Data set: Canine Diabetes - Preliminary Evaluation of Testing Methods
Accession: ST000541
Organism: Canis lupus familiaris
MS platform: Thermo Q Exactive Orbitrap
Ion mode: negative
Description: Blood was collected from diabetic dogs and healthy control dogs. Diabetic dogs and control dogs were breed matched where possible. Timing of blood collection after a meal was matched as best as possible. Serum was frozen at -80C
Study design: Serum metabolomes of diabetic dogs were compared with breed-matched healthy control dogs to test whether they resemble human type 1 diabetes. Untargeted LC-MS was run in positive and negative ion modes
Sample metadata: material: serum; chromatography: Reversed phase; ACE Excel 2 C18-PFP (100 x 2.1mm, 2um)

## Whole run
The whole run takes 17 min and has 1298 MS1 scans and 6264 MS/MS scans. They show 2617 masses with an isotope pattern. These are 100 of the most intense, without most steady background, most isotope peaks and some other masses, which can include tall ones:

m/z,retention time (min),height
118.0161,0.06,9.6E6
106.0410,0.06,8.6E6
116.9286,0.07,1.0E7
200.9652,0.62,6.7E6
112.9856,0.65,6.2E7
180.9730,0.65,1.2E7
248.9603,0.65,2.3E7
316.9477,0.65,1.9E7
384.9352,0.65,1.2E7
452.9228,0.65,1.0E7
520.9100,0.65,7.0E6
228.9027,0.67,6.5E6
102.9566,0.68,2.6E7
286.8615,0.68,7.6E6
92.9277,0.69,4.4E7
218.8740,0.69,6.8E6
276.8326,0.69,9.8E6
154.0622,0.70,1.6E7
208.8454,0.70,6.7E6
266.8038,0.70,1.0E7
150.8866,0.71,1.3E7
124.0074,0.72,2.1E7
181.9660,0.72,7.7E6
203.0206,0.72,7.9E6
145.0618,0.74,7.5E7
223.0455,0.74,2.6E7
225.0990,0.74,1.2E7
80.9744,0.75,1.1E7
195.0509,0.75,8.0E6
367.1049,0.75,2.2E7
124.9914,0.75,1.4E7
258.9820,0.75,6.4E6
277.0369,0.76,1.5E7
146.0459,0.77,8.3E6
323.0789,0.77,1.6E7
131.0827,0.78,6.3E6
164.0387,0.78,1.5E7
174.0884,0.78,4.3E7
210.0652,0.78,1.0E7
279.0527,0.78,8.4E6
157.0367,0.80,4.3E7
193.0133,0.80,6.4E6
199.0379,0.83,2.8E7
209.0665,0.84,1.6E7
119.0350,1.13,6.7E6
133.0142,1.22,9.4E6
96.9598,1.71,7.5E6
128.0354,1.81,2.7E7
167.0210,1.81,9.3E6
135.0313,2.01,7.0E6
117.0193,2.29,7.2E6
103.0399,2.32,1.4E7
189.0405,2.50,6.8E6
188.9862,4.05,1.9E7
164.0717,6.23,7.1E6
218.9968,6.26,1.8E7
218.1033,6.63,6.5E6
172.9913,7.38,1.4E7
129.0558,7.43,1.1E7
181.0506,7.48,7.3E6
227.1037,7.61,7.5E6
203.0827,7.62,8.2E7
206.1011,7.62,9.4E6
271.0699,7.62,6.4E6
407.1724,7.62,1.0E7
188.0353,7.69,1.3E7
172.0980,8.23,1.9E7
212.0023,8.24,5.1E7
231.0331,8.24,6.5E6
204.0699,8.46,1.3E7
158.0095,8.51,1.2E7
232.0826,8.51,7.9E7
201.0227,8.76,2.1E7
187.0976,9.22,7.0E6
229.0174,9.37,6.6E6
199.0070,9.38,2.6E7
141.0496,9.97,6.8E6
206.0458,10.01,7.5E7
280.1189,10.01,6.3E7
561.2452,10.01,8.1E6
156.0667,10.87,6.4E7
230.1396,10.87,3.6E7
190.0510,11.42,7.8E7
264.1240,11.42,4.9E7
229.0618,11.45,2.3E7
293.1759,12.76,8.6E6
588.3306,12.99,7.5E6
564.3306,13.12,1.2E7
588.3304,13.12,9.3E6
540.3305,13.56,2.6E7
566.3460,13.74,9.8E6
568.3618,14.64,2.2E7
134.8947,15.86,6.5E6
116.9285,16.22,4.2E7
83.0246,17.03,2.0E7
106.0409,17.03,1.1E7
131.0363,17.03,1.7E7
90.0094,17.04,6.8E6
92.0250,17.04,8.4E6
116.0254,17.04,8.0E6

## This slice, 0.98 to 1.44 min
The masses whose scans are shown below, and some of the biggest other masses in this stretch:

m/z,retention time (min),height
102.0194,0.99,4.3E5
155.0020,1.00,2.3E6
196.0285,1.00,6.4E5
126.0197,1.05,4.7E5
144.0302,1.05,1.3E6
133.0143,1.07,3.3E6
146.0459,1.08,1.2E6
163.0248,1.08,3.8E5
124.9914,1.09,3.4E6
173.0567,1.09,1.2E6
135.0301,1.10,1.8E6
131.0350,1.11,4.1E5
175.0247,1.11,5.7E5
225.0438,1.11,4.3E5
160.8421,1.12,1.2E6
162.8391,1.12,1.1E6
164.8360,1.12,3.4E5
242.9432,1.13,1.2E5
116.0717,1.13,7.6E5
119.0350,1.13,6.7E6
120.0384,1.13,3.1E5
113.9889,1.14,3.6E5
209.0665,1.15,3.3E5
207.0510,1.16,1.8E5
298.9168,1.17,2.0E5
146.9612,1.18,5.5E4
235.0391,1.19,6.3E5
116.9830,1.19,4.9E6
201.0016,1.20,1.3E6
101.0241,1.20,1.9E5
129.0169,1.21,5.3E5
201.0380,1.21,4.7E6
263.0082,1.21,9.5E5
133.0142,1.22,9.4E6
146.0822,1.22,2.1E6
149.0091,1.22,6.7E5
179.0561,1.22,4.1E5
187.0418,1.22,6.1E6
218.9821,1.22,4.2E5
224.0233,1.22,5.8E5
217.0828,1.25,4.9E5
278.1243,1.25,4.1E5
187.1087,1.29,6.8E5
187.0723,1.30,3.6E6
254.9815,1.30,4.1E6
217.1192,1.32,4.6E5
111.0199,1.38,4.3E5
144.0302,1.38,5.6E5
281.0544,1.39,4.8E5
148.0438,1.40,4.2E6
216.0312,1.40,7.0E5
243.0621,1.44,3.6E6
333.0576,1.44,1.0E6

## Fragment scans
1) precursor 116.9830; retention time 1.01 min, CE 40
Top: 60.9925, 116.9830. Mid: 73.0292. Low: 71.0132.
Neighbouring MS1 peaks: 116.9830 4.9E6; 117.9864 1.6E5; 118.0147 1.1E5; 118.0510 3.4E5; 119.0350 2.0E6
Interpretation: Likely formula C3H2O5 ([M-H]-, ion C3HO5-). (p = 0.99).
Peaks: 60.9925 CHO3- loss of C2O2; 116.9830 C3HO5- (precursor)
Ranked candidates for C3H2O5 [M-H]-: O=C1OC(=O)C(O)O1 (in silico) 0.15; carboxy 2-oxoacetate, O=CC(=O)OC(=O)O 0.12; none of these 0.73

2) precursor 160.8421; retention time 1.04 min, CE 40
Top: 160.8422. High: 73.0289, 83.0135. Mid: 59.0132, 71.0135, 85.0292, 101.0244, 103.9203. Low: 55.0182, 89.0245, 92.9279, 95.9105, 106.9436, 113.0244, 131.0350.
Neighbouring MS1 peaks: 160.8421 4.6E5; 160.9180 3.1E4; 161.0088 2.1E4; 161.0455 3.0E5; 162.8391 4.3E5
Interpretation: Unassigned.

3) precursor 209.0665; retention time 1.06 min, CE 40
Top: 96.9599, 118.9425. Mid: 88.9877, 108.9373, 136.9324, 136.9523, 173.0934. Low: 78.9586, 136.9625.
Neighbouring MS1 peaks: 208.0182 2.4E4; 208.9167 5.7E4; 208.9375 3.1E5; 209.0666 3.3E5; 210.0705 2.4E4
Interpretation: Composition C7H13O7-; not identified further. Much of the strong signal is not assigned to this ion. The spectrum may be mixed.

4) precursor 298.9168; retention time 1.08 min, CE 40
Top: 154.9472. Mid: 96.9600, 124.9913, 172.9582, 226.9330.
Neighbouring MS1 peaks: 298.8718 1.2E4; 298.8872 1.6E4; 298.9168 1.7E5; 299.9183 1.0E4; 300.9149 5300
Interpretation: Likely inorganic or metal-containing ion. (p = 0.80)

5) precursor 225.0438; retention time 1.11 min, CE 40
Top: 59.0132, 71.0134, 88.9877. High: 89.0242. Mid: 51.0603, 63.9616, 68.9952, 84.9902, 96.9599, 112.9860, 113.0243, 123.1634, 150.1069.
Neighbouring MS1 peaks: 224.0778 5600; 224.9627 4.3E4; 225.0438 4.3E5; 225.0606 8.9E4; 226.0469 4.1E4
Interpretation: Likely formula C7H14O6S ([M-H]-, ion C7H13O6S-). (p = 0.70).
Peaks: 59.0132 C2H3O2- loss of C5H10O4S; 71.0134 C3H3O2- loss of C4H10O4S; 88.9877 C2HO4- loss of C5H12O2S; 89.0242 C3H5O3- loss of C4H8O3S; 96.9599 HO4S- loss of C7H12O2; 113.0243 C5H5O3-
Ranked candidates for C7H14O6S [M-H]-: 2-(hydroxymethyl)-6-(sulfanylmethoxy)oxane-3,4,5-triol, OCC1OC(OCS)C(O)C(O)C1O 0.36; 2-(hydroxymethyl)-6-methylsulfanyloxyoxane-3,4,5-triol, CSOC1OC(CO)C(O)C(O)C1O 0.20; 6-(hydroxymethyl)-2-(sulfanylmethyl)oxane-2,3,4,5-tetrol, OCC1OC(O)(CS)C(O)C(O)C1O 0.03; none of these 0.41

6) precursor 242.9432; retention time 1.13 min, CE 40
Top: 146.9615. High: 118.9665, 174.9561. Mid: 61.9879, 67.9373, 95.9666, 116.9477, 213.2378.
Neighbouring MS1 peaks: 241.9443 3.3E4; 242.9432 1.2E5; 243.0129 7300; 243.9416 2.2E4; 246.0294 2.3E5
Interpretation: Likely inorganic or metal-containing ion. (p = 0.80)

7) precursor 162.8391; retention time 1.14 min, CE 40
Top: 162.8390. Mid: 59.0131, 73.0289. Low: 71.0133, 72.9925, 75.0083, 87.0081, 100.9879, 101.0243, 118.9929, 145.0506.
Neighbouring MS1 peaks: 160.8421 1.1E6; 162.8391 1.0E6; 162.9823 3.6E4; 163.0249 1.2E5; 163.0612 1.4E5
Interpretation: Unassigned.

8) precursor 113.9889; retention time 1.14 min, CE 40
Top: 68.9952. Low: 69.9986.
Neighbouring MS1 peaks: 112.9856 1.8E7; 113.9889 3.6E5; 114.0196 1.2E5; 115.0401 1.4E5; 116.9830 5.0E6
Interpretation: [M-H]- of C2HF3O2, probably Trifluoroacetic acid, O=C(O)C(F)(F)F. (p = 0.77) Class: Carboxylic acids and derivatives. The selected precursor is its M+1 isotope peak.

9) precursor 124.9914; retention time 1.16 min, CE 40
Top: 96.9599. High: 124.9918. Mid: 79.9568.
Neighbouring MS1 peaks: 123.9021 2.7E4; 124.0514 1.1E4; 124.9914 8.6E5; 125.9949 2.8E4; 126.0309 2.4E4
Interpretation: Best structure, with high confidence: Ethyl sulfate, CCOS(=O)(=O)O (C2H6O4S, [M-H]-). (p = 0.96). Class: Organic sulfuric acids and derivatives.
Peaks: 96.9599 HO4S- hydrogen sulfate; 124.9918 C2H5O4S- (precursor)
Ranked candidates for C2H6O4S [M-H]-: Ethyl sulfate, CCOS(=O)(=O)O 0.96; none of these 0.04

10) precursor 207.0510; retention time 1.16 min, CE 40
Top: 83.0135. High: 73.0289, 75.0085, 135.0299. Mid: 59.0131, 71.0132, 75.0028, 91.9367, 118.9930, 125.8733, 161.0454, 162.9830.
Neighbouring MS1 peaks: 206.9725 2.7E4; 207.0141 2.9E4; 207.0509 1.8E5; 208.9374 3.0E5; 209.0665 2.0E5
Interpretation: Composition C7H11O7-; not identified further. (p = 1.00).
Peaks: 59.0131 C2H3O2- loss of C5H8O5; 71.0132 C3H3O2- loss of C4H8O5; 73.0289 C3H5O2- loss of C4H6O5; 75.0085 C2H3O3- loss of C5H8O4; 83.0135 C4H3O2- loss of C3H8O5; 135.0299 C4H7O5- loss of C3H4O2; 161.0454 C6H9O5- loss of CH2O2

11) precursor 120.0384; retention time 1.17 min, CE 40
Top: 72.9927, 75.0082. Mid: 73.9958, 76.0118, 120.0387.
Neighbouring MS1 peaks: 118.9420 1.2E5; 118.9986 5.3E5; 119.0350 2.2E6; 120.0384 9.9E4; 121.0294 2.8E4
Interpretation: [M-H]- of C4H8O4; probably 4-Deoxythreonic acid, CC(O)C(O)C(=O)O or a near isomer. (p = 0.74) Class: Organooxygen compounds. The selected precursor is its M+1 isotope peak.

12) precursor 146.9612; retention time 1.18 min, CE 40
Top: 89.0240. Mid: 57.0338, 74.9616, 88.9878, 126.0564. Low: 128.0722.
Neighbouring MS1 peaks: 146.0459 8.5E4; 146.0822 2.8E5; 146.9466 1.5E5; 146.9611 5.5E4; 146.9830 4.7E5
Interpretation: Not annotated. The spectrum may be mixed.

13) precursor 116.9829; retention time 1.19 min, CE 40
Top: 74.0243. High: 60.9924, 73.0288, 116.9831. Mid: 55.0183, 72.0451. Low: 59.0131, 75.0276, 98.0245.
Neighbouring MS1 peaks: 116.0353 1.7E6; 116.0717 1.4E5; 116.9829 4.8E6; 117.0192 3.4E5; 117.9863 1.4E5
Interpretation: Likely formula C3H2O5 ([M-H]-, ion C3HO5-). Much of the strong signal is not assigned to this ion.

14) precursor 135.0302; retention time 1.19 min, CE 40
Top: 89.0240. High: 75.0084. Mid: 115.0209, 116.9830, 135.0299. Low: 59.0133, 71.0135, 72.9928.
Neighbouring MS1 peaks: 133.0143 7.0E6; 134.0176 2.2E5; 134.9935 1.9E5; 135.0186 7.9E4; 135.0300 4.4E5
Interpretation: Composition C4H7O5-; not identified further. (p = 1.00).
Peaks: 75.0084 C2H3O3- loss of C2H4O2; 89.0240 C3H5O3- loss of CH2O2; 135.0299 C4H7O5- (precursor)

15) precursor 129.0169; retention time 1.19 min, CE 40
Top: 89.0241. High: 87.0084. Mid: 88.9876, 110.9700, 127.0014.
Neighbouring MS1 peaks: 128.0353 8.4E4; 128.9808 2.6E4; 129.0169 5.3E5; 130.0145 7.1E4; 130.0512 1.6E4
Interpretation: No confident match or formula.

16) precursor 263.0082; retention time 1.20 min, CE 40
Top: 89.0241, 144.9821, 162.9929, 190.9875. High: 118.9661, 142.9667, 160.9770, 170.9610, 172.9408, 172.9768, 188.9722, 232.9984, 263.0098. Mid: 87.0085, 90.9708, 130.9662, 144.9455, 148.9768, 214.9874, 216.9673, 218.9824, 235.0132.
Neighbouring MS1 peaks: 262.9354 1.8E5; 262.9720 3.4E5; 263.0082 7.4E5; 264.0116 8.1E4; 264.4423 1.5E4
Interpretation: Likely inorganic or metal-containing ion. (p = 0.80)

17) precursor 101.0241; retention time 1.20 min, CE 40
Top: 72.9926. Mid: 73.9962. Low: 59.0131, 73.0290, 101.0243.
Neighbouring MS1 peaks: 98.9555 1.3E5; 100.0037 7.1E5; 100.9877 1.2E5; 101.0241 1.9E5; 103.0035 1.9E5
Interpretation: Ion formula probably C4H5O3-. (p = 0.67).
Peaks: 72.9926 C2HO3- loss of C2H4; 73.0290 C3H5O2- loss of CO; 101.0243 C4H5O3- (precursor)

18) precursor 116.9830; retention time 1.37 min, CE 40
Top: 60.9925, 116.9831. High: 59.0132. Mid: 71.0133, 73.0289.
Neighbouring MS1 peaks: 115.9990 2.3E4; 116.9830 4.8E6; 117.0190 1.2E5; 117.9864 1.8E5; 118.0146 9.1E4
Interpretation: Composition C3HO5-; not identified further. (p = 1.00).
Peaks: 60.9925 CHO3- loss of C2O2; 116.9831 C3HO5- (precursor)

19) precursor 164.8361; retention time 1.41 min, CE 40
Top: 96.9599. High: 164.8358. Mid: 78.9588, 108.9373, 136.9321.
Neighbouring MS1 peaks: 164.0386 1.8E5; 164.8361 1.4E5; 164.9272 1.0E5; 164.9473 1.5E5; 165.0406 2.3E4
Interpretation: Likely inorganic or metal-containing ion. (p = 0.80) The spectrum may be mixed.

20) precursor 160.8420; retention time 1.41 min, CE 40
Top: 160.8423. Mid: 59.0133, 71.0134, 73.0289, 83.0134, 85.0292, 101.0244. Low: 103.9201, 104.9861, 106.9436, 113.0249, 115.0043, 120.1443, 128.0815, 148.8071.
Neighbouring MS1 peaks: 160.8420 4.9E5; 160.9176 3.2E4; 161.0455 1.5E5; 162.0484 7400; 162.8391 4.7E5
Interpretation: Unknown.

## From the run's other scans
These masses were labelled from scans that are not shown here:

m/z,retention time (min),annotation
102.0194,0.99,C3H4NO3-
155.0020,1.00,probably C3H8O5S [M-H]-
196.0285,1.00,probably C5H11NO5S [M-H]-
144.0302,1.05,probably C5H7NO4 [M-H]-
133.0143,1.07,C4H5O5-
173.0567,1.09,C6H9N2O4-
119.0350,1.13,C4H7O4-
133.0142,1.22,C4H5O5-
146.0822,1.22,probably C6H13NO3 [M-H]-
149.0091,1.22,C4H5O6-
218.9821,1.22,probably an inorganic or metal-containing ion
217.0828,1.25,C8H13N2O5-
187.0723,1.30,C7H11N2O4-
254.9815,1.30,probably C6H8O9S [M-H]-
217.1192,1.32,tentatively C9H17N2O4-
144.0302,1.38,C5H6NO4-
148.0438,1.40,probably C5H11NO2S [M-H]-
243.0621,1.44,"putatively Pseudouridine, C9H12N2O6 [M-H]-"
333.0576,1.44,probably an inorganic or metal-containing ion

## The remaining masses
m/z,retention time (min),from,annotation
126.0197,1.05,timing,probably [M-H-H2O]- of the molecule that gives 144.0302 (C5H7NO4)
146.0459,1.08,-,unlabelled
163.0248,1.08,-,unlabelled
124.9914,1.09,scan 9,"Ethyl sulfate, C2H6O4S [M-H]-"
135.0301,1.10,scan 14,C4H7O5-
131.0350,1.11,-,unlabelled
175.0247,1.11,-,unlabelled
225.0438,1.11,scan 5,probably C7H14O6S [M-H]-
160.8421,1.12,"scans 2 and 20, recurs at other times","unlabelled (perhaps background, or a peak's tail)"
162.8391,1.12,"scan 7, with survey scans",probably an isotope peak of 160.8421
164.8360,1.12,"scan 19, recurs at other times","probably an inorganic or metal-containing ion (perhaps background, or a peak's tail)"
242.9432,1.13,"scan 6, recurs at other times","probably an inorganic or metal-containing ion (perhaps background, or a peak's tail)"
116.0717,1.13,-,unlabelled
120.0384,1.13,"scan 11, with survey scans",probably an isotope peak of 119.0350
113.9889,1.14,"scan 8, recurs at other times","perhaps an isotope peak of C2F3O2- (perhaps background, or a peak's tail)"
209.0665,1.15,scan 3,probably C7H13O7- (the spectrum may be mixed)
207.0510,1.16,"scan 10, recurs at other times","C7H11O7- (perhaps background, or a peak's tail)"
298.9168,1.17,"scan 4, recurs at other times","probably an inorganic or metal-containing ion (perhaps background, or a peak's tail)"
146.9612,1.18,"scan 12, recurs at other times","unlabelled (perhaps background, or a peak's tail)"
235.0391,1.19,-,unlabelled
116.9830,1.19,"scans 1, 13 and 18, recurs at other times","probably C3H2O5 [M-H]- (perhaps background, or a peak's tail)"
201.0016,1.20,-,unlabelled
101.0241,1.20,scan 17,tentatively C4H5O3-
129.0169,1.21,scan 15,unlabelled
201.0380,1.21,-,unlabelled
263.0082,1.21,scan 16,probably an inorganic or metal-containing ion
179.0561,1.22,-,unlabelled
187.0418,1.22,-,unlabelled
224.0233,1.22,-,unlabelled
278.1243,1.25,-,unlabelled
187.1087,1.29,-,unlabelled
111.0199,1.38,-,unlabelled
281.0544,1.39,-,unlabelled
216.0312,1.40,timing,probably [M-H+HCOONa]- of the molecule that gives 148.0438 (C5H11NO2S)

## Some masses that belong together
- At 1.05 min, 2 masses probably come from one molecule, C5H7NO4: 144.0302 [M-H]- and 126.0197 [M-H-H2O]-.
- At 1.40 min, 2 masses probably come from one molecule, C5H11NO2S: 148.0438 [M-H]- and 216.0312 [M-H+HCOONa]-.